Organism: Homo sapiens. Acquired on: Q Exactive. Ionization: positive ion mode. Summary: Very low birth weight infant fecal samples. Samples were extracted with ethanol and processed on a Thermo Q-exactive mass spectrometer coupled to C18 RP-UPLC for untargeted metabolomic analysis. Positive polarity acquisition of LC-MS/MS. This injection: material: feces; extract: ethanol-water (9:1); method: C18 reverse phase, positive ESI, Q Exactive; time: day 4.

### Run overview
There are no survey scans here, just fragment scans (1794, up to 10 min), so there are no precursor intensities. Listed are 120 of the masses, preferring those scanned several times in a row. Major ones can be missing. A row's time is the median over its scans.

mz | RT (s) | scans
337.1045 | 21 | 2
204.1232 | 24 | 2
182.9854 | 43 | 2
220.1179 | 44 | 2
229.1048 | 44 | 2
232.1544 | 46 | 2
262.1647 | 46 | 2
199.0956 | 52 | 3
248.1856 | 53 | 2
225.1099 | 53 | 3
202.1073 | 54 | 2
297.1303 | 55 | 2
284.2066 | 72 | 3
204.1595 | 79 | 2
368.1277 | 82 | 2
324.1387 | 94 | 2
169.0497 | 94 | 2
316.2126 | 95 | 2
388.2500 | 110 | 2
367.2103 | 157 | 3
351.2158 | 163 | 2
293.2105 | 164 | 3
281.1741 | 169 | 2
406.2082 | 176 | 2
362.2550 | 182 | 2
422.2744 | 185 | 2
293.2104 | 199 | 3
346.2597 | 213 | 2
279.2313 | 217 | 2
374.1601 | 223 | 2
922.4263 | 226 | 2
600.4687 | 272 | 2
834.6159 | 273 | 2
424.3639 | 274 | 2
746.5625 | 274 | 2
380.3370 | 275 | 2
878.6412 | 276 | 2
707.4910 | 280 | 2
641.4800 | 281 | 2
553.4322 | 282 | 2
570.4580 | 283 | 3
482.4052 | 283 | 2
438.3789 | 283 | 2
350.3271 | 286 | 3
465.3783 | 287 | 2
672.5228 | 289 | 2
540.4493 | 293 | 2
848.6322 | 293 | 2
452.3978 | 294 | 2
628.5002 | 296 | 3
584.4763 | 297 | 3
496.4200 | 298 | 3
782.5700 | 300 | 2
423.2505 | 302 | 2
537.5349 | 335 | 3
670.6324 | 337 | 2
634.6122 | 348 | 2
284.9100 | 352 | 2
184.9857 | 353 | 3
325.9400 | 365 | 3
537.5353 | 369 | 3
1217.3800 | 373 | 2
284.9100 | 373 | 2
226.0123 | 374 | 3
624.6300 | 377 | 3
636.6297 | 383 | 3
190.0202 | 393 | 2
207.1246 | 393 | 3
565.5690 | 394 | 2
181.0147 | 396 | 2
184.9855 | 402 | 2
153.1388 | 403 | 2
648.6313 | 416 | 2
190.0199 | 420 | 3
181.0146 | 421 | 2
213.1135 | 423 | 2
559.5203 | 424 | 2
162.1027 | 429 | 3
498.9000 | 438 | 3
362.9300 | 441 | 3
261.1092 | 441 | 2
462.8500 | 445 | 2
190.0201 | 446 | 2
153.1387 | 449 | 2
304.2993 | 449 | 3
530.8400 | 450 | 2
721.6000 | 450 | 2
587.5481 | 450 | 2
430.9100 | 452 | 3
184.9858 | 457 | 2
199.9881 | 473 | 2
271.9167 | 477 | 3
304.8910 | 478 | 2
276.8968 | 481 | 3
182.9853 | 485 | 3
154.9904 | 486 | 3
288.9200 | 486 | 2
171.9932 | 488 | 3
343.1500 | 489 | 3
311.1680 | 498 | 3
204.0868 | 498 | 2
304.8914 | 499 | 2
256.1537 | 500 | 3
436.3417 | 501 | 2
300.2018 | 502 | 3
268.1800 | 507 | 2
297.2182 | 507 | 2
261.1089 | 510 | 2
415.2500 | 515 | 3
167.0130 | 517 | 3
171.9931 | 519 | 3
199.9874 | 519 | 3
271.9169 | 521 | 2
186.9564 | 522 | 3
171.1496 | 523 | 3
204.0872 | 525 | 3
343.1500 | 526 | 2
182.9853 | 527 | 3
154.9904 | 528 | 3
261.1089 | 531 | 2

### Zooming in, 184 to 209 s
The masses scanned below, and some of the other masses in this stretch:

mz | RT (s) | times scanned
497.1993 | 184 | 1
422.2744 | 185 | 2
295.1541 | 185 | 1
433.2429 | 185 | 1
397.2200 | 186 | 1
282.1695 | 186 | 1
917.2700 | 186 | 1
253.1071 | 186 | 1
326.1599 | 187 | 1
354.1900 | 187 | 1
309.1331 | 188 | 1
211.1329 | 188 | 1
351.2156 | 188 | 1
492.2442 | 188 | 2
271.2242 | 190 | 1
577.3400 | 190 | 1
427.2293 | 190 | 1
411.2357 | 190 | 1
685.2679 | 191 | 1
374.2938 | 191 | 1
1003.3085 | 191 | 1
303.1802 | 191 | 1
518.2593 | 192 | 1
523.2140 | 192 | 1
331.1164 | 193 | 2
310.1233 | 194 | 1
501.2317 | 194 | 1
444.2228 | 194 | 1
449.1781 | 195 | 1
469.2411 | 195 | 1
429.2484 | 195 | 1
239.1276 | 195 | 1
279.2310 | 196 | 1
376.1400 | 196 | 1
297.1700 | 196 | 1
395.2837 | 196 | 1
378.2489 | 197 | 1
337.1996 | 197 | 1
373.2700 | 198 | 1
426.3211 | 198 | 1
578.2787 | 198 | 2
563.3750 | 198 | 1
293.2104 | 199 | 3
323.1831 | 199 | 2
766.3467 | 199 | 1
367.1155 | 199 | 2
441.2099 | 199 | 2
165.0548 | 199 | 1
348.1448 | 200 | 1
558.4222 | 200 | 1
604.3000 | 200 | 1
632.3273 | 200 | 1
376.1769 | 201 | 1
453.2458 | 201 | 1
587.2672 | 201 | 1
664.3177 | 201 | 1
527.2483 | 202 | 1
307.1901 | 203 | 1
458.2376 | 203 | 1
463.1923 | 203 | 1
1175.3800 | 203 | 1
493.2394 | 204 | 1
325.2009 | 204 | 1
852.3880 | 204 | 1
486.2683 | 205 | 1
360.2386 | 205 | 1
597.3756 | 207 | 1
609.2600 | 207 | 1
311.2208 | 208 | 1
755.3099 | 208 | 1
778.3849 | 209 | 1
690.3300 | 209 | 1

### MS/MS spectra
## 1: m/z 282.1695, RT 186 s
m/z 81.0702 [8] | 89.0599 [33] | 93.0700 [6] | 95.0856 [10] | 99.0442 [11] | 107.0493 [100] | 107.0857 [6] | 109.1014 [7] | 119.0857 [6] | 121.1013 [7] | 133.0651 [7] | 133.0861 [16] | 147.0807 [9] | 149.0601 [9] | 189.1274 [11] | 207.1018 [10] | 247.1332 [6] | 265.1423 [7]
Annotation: The ion is C15H24NO4+.
Fragment ions: 265.1423 = C15H21O4+ loss of NH3 | 247.1332 = C15H19O3+ loss of H2O + NH3 | 207.1018 = C12H15O3+ loss of C3H9NO | 189.1274 = C13H17O+ loss of C2H7NO3 | 149.0601 = C9H9O2+ loss of C6H15NO2 | 147.0807 = C10H11O+ loss of C5H13NO3 | 133.0651 = C9H9O+ loss of C6H15NO3 | 121.1013 = C9H13+ loss of C6H11NO4 | 119.0857 = C9H11+ loss of C6H13NO4 | 109.1014 = C8H13+ loss of C7H11NO4 | 107.0857 = C8H11+ loss of C7H13NO4 | 107.0493 = C7H7O+ loss of C8H17NO3 | 99.0442 = C5H7O2+ loss of C10H17NO2 | 95.0856 = C7H11+ loss of C8H13NO4 | 93.0700 = C7H9+ loss of C8H15NO4 | 81.0702 = C6H9+

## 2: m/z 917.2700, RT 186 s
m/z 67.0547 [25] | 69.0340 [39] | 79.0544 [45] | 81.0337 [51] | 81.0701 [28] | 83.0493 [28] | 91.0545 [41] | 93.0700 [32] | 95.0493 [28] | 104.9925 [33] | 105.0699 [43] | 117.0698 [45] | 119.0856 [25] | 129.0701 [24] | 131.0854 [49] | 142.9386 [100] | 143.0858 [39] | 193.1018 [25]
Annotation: Fragments with one fitting formula: 143.0858 C11H11+, 131.0854 C10H11+, 129.0701 C10H9+, 119.0856 C9H11+, 117.0698 C9H9+, 105.0699 C8H9+, 93.0700 C7H9+, 91.0545 C7H7+, 81.0701 C6H9+, 79.0544 C6H7+, 67.0547 C5H7+.

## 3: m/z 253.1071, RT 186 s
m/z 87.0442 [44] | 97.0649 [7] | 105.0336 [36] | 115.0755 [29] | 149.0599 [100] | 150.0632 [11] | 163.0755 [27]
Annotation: C13H17O5+; most likely C13H16O5 as [M+H]+. No structure assigned.
Fragment ions: 163.0755 = C10H11O2+ loss of C3H6O3 | 149.0599 = C9H9O2+ loss of C4H8O3 | 115.0755 = C6H11O2+ loss of C7H6O3 | 105.0336 = C7H5O+ loss of C6H12O4 | 97.0649 = C6H9O+ loss of C7H8O4 | 87.0442 = C4H7O2+ loss of C9H10O3

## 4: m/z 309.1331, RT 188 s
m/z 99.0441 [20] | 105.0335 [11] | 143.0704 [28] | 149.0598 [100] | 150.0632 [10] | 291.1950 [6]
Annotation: C16H21O6+; most likely C16H20O6 as [M+H]+. No structure assigned.
Possible structures for C16H20O6 [M+H]+ (probability): CC(=O)CCC(=O)OCCOCCOC(=O)c1ccccc1 (in silico): 21% | something else: 79%
Fragment ions: 149.0598 = C9H9O2+ loss of C7H12O4 | 143.0704 = C7H11O3+ loss of C9H10O3 | 105.0335 = C7H5O+ | 99.0441 = C5H7O2+

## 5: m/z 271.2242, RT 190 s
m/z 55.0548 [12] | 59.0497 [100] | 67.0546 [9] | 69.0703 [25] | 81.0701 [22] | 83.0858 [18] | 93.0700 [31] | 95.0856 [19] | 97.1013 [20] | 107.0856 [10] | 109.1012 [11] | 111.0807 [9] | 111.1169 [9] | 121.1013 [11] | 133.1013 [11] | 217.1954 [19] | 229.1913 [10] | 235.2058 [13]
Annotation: C16H31O3+; most likely C16H30O3 as [M+H]+. No structure assigned.
Fragment ions: 235.2058 = C16H27O+ loss of 2 H2O | 217.1954 = C16H25+ loss of 3 H2O | 133.1013 = C10H13+ | 121.1013 = C9H13+ | 111.1169 = C8H15+ loss of C8H16O3 | 111.0807 = C7H11O+ loss of C9H20O2 | 109.1012 = C8H13+ loss of C8H18O3 | 107.0856 = C8H11+ | 97.1013 = C7H13+ loss of C9H18O3 | 95.0856 = C7H11+ loss of C9H20O3 | 93.0700 = C7H9+ | 83.0858 = C6H11+ loss of C10H20O3 | 81.0701 = C6H9+ loss of C10H22O3 | 69.0703 = C5H9+ | 67.0546 = C5H7+ | 59.0497 = C3H7O+ | 55.0548 = C4H7+

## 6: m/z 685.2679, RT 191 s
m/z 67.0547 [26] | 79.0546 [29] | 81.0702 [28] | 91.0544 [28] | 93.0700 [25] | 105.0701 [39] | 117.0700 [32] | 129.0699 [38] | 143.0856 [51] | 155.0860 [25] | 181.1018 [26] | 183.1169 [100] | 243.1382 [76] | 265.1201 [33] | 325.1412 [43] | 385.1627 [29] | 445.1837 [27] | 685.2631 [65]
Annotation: Formula candidates: C30H46NaO16+ 0.13. Fragments with one fitting formula: 155.0860 C12H11+, 143.0856 C11H11+, 129.0699 C10H9+, 117.0700 C9H9+, 105.0701 C8H9+, 93.0700 C7H9+, 91.0544 C7H7+, 81.0702 C6H9+, 79.0546 C6H7+, 67.0547 C5H7+.

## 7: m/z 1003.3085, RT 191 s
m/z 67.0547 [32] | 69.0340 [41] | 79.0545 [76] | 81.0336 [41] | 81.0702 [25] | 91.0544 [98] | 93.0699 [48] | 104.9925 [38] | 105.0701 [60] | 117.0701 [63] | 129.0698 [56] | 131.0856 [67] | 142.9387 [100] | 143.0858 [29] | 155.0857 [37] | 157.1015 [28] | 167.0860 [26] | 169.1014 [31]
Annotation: Fragments with one fitting formula: 169.1014 C13H13+, 157.1015 C12H13+, 155.0857 C12H11+, 143.0858 C11H11+, 131.0856 C10H11+, 129.0698 C10H9+, 117.0701 C9H9+, 105.0701 C8H9+, 93.0699 C7H9+, 91.0544 C7H7+, 81.0702 C6H9+, 79.0545 C6H7+, 69.0340 C4H5O+, 67.0547 C5H7+.

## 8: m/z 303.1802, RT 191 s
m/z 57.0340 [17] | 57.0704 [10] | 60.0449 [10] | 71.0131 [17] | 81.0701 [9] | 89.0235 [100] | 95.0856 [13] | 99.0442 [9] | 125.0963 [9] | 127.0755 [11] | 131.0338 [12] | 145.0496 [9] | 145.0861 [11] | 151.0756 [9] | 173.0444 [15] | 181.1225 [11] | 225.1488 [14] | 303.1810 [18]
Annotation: C15H27O6+; most likely C15H26O6 as [M+H]+. No structure assigned.
Fragment ions: 303.1810 = precursor | 225.1488 = C13H21O3+ loss of C2H6O3 | 181.1225 = C11H17O2+ loss of C4H10O4 | 173.0444 = C7H9O5+ loss of C8H18O | 151.0756 = C9H11O2+ | 145.0861 = C7H13O3+ loss of C8H14O3 | 145.0496 = C6H9O4+ loss of C9H18O2 | 131.0338 = C5H7O4+ loss of C10H20O2 | 127.0755 = C7H11O2+ loss of C8H16O4 | 125.0963 = C8H13O+ loss of C7H14O5 | 99.0442 = C5H7O2+ | 95.0856 = C7H11+ | 89.0235 = C3H5O3+ | 81.0701 = C6H9+ | 71.0131 = C3H3O2+ | 57.0704 = C4H9+ | 57.0340 = C3H5O+

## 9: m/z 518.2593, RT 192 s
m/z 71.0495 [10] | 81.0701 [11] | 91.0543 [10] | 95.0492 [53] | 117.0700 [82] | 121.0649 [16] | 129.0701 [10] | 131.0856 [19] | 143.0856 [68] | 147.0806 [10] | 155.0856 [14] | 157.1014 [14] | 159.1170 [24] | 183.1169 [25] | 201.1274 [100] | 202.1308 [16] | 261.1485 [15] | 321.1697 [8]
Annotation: C24H40NO11+; most likely C24H36O11 as [M+NH4]+. No structure assigned.
Fragment ions: 321.1697 = C18H25O5+ loss of C6H15NO6 | 261.1485 = C16H21O3+ | 201.1274 = C14H17O+ | 183.1169 = C14H15+ | 159.1170 = C12H15+ | 157.1014 = C12H13+ | 155.0856 = C12H11+ | 147.0806 = C10H11O+ | 143.0856 = C11H11+ | 131.0856 = C10H11+ | 129.0701 = C10H9+ | 121.0649 = C8H9O+ | 117.0700 = C9H9+ | 95.0492 = C6H7O+ | 91.0543 = C7H7+ | 81.0701 = C6H9+ | 71.0495 = C4H7O+

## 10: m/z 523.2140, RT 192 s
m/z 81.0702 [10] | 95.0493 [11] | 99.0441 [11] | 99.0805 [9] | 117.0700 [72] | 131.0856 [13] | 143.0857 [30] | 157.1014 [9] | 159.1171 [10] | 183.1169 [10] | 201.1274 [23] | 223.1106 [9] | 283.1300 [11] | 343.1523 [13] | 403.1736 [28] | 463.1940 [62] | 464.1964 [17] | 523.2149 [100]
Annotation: Appears at about the same time as scan 9, and the two masses fit one molecule, C24H36O11, as [M+NH4]+ there and [M+Na]+ here. The ion is then C24H36NaO11+.
Fragment ions: 523.2149 = precursor | 463.1940 = C22H32NaO9+ loss of C2H4O2 | 343.1523 = C18H24NaO5+ loss of C6H12O6 | 283.1300 = C16H20NaO3+ | 201.1274 = C14H17O+ | 183.1169 = C14H15+ | 159.1171 = C12H15+ | 157.1014 = C12H13+ | 143.0857 = C11H11+ | 131.0856 = C10H11+ | 117.0700 = C9H9+ | 99.0805 = C6H11O+ | 99.0441 = C5H7O2+ | 95.0493 = C6H7O+ | 81.0702 = C6H9+

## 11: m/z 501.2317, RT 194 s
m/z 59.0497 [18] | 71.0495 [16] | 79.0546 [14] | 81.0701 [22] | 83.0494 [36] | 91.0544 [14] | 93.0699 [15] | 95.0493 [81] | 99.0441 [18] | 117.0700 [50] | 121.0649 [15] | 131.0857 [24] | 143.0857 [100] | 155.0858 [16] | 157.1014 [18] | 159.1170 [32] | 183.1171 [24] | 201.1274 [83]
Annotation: Comes out with scan 9, and the two masses fit one molecule, C24H36O11, as [M+NH4]+ there and [M+H]+ here. So this ion is probably C24H37O11+.
Fragment ions: 201.1274 = C14H17O+ | 183.1171 = C14H15+ | 159.1170 = C12H15+ | 157.1014 = C12H13+ | 155.0858 = C12H11+ | 143.0857 = C11H11+ | 131.0857 = C10H11+ | 121.0649 = C8H9O+ | 117.0700 = C9H9+ | 99.0441 = C5H7O2+ | 95.0493 = C6H7O+ | 93.0699 = C7H9+ | 91.0544 = C7H7+ | 83.0494 = C5H7O+ | 81.0701 = C6H9+ | 79.0546 = C6H7+ | 71.0495 = C4H7O+ | 59.0497 = C3H7O+

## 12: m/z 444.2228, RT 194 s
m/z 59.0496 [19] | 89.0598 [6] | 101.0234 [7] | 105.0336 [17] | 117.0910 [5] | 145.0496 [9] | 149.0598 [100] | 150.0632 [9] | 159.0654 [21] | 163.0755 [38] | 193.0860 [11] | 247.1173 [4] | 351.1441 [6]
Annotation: C21H34NO9+; most likely C21H30O9 as [M+NH4]+. No structure assigned.
Fragment ions: 351.1441 = C18H23O7+ | 247.1173 = C11H19O6+ loss of C10H15NO3 | 193.0860 = C11H13O3+ | 163.0755 = C10H11O2+ | 159.0654 = C7H11O4+ | 149.0598 = C9H9O2+ | 145.0496 = C6H9O4+ | 117.0910 = C6H13O2+ | 105.0336 = C7H5O+ | 101.0234 = C4H5O3+ | 89.0598 = C4H9O2+ | 59.0496 = C3H7O+

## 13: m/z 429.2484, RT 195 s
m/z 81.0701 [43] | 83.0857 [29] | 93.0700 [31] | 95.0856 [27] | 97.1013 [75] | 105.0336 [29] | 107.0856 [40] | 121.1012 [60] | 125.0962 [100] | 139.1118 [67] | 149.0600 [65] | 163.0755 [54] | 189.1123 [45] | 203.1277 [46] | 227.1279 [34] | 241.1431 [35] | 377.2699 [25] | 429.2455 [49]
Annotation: The ion is C22H37O8+.
Fragment ions: 429.2455 = precursor | 241.1431 = C13H21O4+ loss of C9H16O4 | 227.1279 = C12H19O4+ | 203.1277 = C10H19O4+ | 189.1123 = C9H17O4+ | 163.0755 = C10H11O2+ | 149.0600 = C9H9O2+ | 139.1118 = C9H15O+ | 125.0962 = C8H13O+ | 121.1012 = C9H13+ | 107.0856 = C8H11+ | 105.0336 = C7H5O+ | 97.1013 = C7H13+ | 95.0856 = C7H11+ | 93.0700 = C7H9+ | 83.0857 = C6H11+ | 81.0701 = C6H9+

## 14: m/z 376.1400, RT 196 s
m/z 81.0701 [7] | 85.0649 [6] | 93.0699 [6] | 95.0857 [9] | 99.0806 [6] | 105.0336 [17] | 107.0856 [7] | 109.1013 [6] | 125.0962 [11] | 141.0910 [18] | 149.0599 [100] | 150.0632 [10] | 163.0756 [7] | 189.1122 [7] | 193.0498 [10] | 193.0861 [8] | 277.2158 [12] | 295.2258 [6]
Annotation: C19H22NO7+; most likely C19H18O7 as [M+NH4]+. No structure assigned.
Fragment ions: 193.0861 = C11H13O3+ loss of C8H9NO4 | 193.0498 = C10H9O4+ loss of C9H13NO3 | 189.1122 = C9H17O4+ loss of C10H5NO3 | 163.0756 = C10H11O2+ | 149.0599 = C9H9O2+ | 141.0910 = C8H13O2+ | 125.0962 = C8H13O+ | 109.1013 = C8H13+ | 107.0856 = C8H11+ | 105.0336 = C7H5O+ | 99.0806 = C6H11O+ | 95.0857 = C7H11+ | 93.0699 = C7H9+ | 85.0649 = C5H9O+ | 81.0701 = C6H9+

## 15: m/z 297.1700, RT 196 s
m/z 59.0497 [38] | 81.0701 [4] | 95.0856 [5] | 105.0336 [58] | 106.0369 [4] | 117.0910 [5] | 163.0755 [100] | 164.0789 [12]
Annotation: C16H25O5+; most likely C16H24O5 as [M+H]+. No structure assigned.
Possible structures for C16H24O5 [M+H]+ (probability): CC(CO)OCC(C)OCC(C)OC(=O)c1ccccc1: 19% | 2-[2-(2-hydroxypropoxy)propoxy]propyl benzoate, CC(O)COC(C)COC(C)COC(=O)c1ccccc1: 5% | something else: 76%
Fragment ions: 163.0755 = C10H11O2+ loss of C6H14O3 | 117.0910 = C6H13O2+ loss of C10H12O3 | 105.0336 = C7H5O+ loss of C9H20O4 | 95.0856 = C7H11+ | 81.0701 = C6H9+ | 59.0497 = C3H7O+

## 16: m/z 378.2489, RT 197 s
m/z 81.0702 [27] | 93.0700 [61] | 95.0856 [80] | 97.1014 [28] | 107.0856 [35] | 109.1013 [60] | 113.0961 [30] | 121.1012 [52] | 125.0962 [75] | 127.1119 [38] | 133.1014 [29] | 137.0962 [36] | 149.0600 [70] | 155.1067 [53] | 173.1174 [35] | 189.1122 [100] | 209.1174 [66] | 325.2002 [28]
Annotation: The ion is C18H36NO7+. Another ion of the same compound would help confirm this.
Fragment ions: 325.2002 = C18H29O5+ loss of 2 H2O + NH3 | 189.1122 = C9H17O4+ loss of C9H19NO3 | 173.1174 = C9H17O3+ | 155.1067 = C9H15O2+ | 149.0600 = C9H9O2+ | 137.0962 = C9H13O+ | 133.1014 = C10H13+ | 127.1119 = C8H15O+ | 125.0962 = C8H13O+ | 121.1012 = C9H13+ | 113.0961 = C7H13O+ | 109.1013 = C8H13+ | 107.0856 = C8H11+ | 97.1014 = C7H13+ | 95.0856 = C7H11+ | 93.0700 = C7H9+ | 81.0702 = C6H9+

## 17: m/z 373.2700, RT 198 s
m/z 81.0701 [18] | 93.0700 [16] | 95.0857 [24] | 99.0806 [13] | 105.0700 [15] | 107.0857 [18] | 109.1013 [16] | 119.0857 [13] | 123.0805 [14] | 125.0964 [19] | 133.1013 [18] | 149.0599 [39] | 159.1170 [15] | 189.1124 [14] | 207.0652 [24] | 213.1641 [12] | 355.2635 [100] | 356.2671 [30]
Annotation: Fragments with one fitting formula: 159.1170 C12H15+, 133.1013 C10H13+, 119.0857 C9H11+, 109.1013 C8H13+, 107.0857 C8H11+, 105.0700 C8H9+, 95.0857 C7H11+, 93.0700 C7H9+, 81.0701 C6H9+.

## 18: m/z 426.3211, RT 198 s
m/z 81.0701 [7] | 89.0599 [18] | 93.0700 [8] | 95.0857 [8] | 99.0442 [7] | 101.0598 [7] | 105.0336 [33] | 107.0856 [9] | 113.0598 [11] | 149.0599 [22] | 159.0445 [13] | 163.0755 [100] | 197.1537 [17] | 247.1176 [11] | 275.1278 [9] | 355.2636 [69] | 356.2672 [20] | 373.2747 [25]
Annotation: C24H44NO5+; most likely C24H40O5 as [M+NH4]+. No structure assigned.
Possible structures for C24H40O5 [M+NH4]+ (probability): Muricholic acid, CC(CCC(=O)O)C1CCC2C3C(O)C(O)C4CC(O)CCC4(C)C3CCC12C: 27% | cholic acid, CC(CCC(=O)O)C1CCC2C3C(O)CC4CC(O)CCC4(C)C3CC(O)C12C: 13% | avicholic acid, CC(CCC(=O)O)C1C(O)CC2C3C(O)CC4CC(O)CCC4(C)C3CCC21C: 8% | 3alpha,12alpha,15alpha-Trihydroxy-5beta-cholan-24-oic Acid, CC(CCC(=O)O)C1CC(O)C2C3CCC4CC(O)CCC4(C)C3CC(O)C12C: 8% | 1,3,12-Trihydroxycholan-24-oic acid, CC(CCC(=O)O)C1CCC2C3CCC4CC(O)CC(O)C4(C)C3CC(O)C12C: 7% | something else: 37%
Fragment ions: 373.2747 = C24H37O3+ loss of 2 H2O + NH3 | 355.2636 = C24H35O2+ | 197.1537 = C12H21O2+ | 163.0755 = C10H11O2+ | 159.0445 = C10H7O2+ | 149.0599 = C9H9O2+ | 113.0598 = C6H9O2+ | 107.0856 = C8H11+ | 105.0336 = C7H5O+ | 101.0598 = C5H9O2+ | 99.0442 = C5H7O2+ | 95.0857 = C7H11+ | 93.0700 = C7H9+ | 81.0701 = C6H9+

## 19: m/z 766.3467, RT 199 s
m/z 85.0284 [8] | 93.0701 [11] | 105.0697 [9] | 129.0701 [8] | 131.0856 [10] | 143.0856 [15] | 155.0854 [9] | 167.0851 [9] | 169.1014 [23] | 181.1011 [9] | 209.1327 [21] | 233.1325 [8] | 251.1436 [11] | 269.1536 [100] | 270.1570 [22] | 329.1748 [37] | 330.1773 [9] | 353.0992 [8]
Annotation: Fragments with one fitting formula: 169.1014 C13H13+, 155.0854 C12H11+, 143.0856 C11H11+, 131.0856 C10H11+, 129.0701 C10H9+, 105.0697 C8H9+, 93.0701 C7H9+, 85.0284 C4H5O2+.

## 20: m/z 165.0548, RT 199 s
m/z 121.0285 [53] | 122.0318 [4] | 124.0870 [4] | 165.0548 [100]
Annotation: The ion is C9H9O3+.
Fragment ions: 165.0548 = precursor | 121.0285 = C7H5O2+ loss of C2H4O

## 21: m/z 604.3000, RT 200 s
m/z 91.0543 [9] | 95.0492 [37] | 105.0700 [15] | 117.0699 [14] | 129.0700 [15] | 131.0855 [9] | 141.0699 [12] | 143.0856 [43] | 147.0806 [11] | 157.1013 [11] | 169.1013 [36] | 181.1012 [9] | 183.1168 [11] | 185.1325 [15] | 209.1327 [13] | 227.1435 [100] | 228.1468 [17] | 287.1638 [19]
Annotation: C28H46NO13+; most likely C28H42O13 as [M+NH4]+. No structure assigned.
Fragment ions: 287.1638 = C18H23O3+ | 227.1435 = C16H19O+ | 209.1327 = C16H17+ | 185.1325 = C14H17+ | 183.1168 = C14H15+ | 181.1012 = C14H13+ | 169.1013 = C13H13+ | 157.1013 = C12H13+ | 147.0806 = C10H11O+ | 143.0856 = C11H11+ | 141.0699 = C11H9+ | 131.0855 = C10H11+ | 129.0700 = C10H9+ | 117.0699 = C9H9+ | 105.0700 = C8H9+ | 95.0492 = C6H7O+ | 91.0543 = C7H7+

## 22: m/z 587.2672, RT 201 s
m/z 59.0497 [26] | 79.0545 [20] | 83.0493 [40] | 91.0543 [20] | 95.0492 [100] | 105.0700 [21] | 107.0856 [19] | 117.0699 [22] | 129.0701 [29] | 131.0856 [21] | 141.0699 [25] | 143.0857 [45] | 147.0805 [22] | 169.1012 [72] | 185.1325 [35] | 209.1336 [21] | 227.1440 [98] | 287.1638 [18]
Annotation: Ion formula probably C28H43O13+.
Fragment ions: 287.1638 = C18H23O3+ | 227.1440 = C16H19O+ | 209.1336 = C16H17+ | 185.1325 = C14H17+ | 169.1012 = C13H13+ | 147.0805 = C10H11O+ | 143.0857 = C11H11+ | 141.0699 = C11H9+ | 131.0856 = C10H11+ | 129.0701 = C10H9+ | 117.0699 = C9H9+ | 107.0856 = C8H11+ | 105.0700 = C8H9+ | 95.0492 = C6H7O+ | 91.0543 = C7H7+ | 83.0493 = C5H7O+ | 79.0545 = C6H7+ | 59.0497 = C3H7O+

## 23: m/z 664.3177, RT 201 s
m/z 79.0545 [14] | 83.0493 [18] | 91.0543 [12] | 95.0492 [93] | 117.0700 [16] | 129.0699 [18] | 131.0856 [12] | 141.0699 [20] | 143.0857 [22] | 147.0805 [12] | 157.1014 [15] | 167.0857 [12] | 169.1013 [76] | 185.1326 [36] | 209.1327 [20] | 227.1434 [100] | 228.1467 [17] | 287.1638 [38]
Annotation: C30H50NO15+; most likely C30H46O15 as [M+NH4]+. No structure assigned.
Fragment ions: 287.1638 = C18H23O3+ | 227.1434 = C16H19O+ | 209.1327 = C16H17+ | 185.1326 = C14H17+ | 169.1013 = C13H13+ | 167.0857 = C13H11+ | 157.1014 = C12H13+ | 147.0805 = C10H11O+ | 143.0857 = C11H11+ | 141.0699 = C11H9+ | 131.0856 = C10H11+ | 129.0699 = C10H9+ | 117.0700 = C9H9+ | 95.0492 = C6H7O+ | 91.0543 = C7H7+ | 83.0493 = C5H7O+ | 79.0545 = C6H7+

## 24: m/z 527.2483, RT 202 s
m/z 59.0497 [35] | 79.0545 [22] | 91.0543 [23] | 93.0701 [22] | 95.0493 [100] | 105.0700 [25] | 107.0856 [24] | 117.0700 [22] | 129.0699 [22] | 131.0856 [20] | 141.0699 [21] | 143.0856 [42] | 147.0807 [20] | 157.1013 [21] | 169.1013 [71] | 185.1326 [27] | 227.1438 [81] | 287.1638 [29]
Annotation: The ion is C26H39O11+.
Fragment ions: 287.1638 = C18H23O3+ | 227.1438 = C16H19O+ | 185.1326 = C14H17+ | 169.1013 = C13H13+ | 157.1013 = C12H13+ | 147.0807 = C10H11O+ | 143.0856 = C11H11+ | 141.0699 = C11H9+ | 131.0856 = C10H11+ | 129.0699 = C10H9+ | 117.0700 = C9H9+ | 107.0856 = C8H11+ | 105.0700 = C8H9+ | 95.0493 = C6H7O+ | 93.0701 = C7H9+ | 91.0543 = C7H7+ | 79.0545 = C6H7+ | 59.0497 = C3H7O+

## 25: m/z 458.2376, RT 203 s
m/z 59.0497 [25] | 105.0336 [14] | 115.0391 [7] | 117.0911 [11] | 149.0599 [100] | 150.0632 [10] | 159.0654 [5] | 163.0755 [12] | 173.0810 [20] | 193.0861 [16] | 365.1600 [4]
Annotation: C22H36NO9+; most likely C22H32O9 as [M+NH4]+. No structure assigned. Class: Benzene and substituted derivatives.
Fragment ions: 365.1600 = C19H25O7+ | 193.0861 = C11H13O3+ | 173.0810 = C8H13O4+ | 163.0755 = C10H11O2+ | 159.0654 = C7H11O4+ | 149.0599 = C9H9O2+ | 117.0911 = C6H13O2+ | 115.0391 = C5H7O3+ | 105.0336 = C7H5O+ | 59.0497 = C3H7O+

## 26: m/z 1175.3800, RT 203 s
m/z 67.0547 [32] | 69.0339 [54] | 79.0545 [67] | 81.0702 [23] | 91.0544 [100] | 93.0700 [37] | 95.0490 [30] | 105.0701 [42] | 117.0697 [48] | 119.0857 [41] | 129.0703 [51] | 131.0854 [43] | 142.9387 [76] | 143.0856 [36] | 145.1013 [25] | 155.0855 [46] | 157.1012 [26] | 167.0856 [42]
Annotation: Fragments with one fitting formula: 157.1012 C12H13+, 155.0855 C12H11+, 145.1013 C11H13+, 143.0856 C11H11+, 131.0854 C10H11+, 129.0703 C10H9+, 119.0857 C9H11+, 117.0697 C9H9+, 105.0701 C8H9+, 93.0700 C7H9+, 91.0544 C7H7+, 81.0702 C6H9+, 79.0545 C6H7+, 67.0547 C5H7+.

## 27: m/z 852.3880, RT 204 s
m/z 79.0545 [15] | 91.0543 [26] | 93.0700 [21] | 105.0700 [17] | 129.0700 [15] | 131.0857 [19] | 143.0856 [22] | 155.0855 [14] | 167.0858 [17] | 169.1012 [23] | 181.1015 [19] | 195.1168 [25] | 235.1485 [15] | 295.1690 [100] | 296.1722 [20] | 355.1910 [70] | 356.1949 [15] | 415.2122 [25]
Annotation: Fragments with one fitting formula: 169.1012 C13H13+, 155.0855 C12H11+, 143.0856 C11H11+, 131.0857 C10H11+, 129.0700 C10H9+, 105.0700 C8H9+, 93.0700 C7H9+, 91.0543 C7H7+, 79.0545 C6H7+.

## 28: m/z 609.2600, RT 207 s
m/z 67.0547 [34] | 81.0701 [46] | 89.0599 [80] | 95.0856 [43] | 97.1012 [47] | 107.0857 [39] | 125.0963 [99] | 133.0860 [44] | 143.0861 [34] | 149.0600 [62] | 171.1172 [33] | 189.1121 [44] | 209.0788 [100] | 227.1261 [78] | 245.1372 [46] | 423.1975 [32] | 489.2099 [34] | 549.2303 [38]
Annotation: Ion formula probably C36H37N2O7+. Another ion of the same compound would help confirm this.
Fragment ions: 549.2303 = C35H33O6+ loss of CH4N2O | 489.2099 = C33H29O4+ loss of C3H8N2O3 | 423.1975 = C29H27O3+ loss of C7H10N2O4 | 245.1372 = C12H21O5+ | 189.1121 = C9H17O4+ | 171.1172 = C13H15+ | 149.0600 = C9H9O2+ | 143.0861 = C11H11+ | 125.0963 = C8H13O+ | 107.0857 = C8H11+ | 97.1012 = C7H13+ | 95.0856 = C7H11+ | 81.0701 = C6H9+ | 67.0547 = C5H7+

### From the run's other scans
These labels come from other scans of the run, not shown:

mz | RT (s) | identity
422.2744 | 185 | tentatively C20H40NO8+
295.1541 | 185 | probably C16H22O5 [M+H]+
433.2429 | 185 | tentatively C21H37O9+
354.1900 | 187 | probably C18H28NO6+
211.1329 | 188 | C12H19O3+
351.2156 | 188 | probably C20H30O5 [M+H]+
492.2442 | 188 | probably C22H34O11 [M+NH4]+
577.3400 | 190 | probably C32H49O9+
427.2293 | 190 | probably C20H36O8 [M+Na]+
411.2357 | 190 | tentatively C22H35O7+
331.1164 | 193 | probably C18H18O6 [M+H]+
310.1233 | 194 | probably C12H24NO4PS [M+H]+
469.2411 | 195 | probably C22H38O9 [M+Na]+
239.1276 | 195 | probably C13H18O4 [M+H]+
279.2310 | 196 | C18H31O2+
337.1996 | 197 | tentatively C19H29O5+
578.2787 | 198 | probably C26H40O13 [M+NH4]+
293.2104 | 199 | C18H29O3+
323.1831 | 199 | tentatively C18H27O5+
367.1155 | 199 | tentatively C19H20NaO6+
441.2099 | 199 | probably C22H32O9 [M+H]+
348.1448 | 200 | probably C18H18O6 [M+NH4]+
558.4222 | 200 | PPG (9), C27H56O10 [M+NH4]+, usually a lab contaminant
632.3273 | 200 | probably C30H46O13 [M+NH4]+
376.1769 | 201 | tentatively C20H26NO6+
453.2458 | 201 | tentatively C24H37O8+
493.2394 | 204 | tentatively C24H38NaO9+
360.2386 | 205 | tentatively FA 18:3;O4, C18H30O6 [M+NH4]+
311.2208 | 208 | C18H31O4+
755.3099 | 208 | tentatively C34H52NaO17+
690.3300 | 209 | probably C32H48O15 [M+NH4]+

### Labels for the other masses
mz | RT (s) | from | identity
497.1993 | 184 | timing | probably [M+Na]+ of the molecule that gives 492.2442 (C22H34O11)
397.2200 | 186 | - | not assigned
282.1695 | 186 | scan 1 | C15H24NO4+
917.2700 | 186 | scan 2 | not assigned
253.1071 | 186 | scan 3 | probably C13H16O5 [M+H]+
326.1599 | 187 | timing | probably [M+NH4]+ of the molecule that gives 309.1331 (C16H20O6)
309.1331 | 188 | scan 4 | probably C16H20O6 [M+H]+
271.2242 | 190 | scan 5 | probably C16H30O3 [M+H]+
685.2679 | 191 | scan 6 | not assigned
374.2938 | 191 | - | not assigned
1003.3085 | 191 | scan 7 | not assigned
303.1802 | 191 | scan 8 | probably C15H26O6 [M+H]+
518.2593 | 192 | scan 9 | probably C24H36O11 [M+NH4]+
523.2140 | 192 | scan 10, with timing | probably [M+Na]+ of the molecule that gives 518.2593 (C24H36O11)
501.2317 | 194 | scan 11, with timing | probably [M+H]+ of the molecule that gives 518.2593 (C24H36O11)
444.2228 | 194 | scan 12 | probably C21H30O9 [M+NH4]+
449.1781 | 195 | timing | probably [M+Na]+ of the molecule that gives 444.2228 (C21H30O9)
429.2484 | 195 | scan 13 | C22H37O8+
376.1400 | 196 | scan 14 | probably C19H18O7 [M+NH4]+
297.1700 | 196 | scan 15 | probably C16H24O5 [M+H]+
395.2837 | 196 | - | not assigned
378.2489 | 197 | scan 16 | probably C18H36NO7+
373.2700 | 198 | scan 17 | not assigned
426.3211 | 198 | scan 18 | probably C24H40O5 [M+NH4]+
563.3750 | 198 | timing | probably [M+Na]+ of the molecule that gives 558.4222 (PPG (9)), usually a lab contaminant
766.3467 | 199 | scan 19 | not assigned
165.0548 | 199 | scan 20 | C9H9O3+
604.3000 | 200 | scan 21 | probably C28H42O13 [M+NH4]+
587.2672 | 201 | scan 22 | tentatively C28H43O13+
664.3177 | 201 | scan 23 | probably C30H46O15 [M+NH4]+
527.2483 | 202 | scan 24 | C26H39O11+
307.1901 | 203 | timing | probably [M+H-2H2O]+ of the molecule that gives 360.2386 (tentatively FA 18:3;O4)
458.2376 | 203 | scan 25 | probably C22H32O9 [M+NH4]+
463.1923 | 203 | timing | probably [M+Na]+ of the molecule that gives 458.2376 (C22H32O9)
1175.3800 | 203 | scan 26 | not assigned
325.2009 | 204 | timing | probably [M+H-H2O]+ of the molecule that gives 360.2386 (tentatively FA 18:3;O4)
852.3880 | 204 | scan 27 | not assigned
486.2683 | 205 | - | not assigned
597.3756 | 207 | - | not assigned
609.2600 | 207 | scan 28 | tentatively C36H37N2O7+
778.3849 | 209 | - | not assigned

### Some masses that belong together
- At 188 s, 2 masses probably come from one molecule, C16H20O6: 309.1331 [M+H]+ and 326.1599 [M+NH4]+.
- At 188 s, 2 masses probably come from one molecule, C22H34O11: 492.2442 [M+NH4]+ and 497.1993 [M+Na]+.
- At 192 s, 3 masses probably come from one molecule, C24H36O11: 518.2593 [M+NH4]+, 501.2317 [M+H]+ and 523.2140 [M+Na]+.
- At 194 s, 2 masses probably come from one molecule, C21H30O9: 444.2228 [M+NH4]+ and 449.1781 [M+Na]+.
- At 200 s, 2 masses probably come from one molecule, PPG (9) (C27H56O10), usually a lab contaminant: 558.4222 [M+NH4]+ and 563.3750 [M+Na]+.
- At 203 s, 2 masses probably come from one molecule, C22H32O9: 458.2376 [M+NH4]+ and 463.1923 [M+Na]+.
- At 205 s, 3 masses probably come from one molecule, tentatively FA 18:3;O4 (C18H30O6): 360.2386 [M+NH4]+, 325.2009 [M+H-H2O]+ and 307.1901 [M+H-2H2O]+.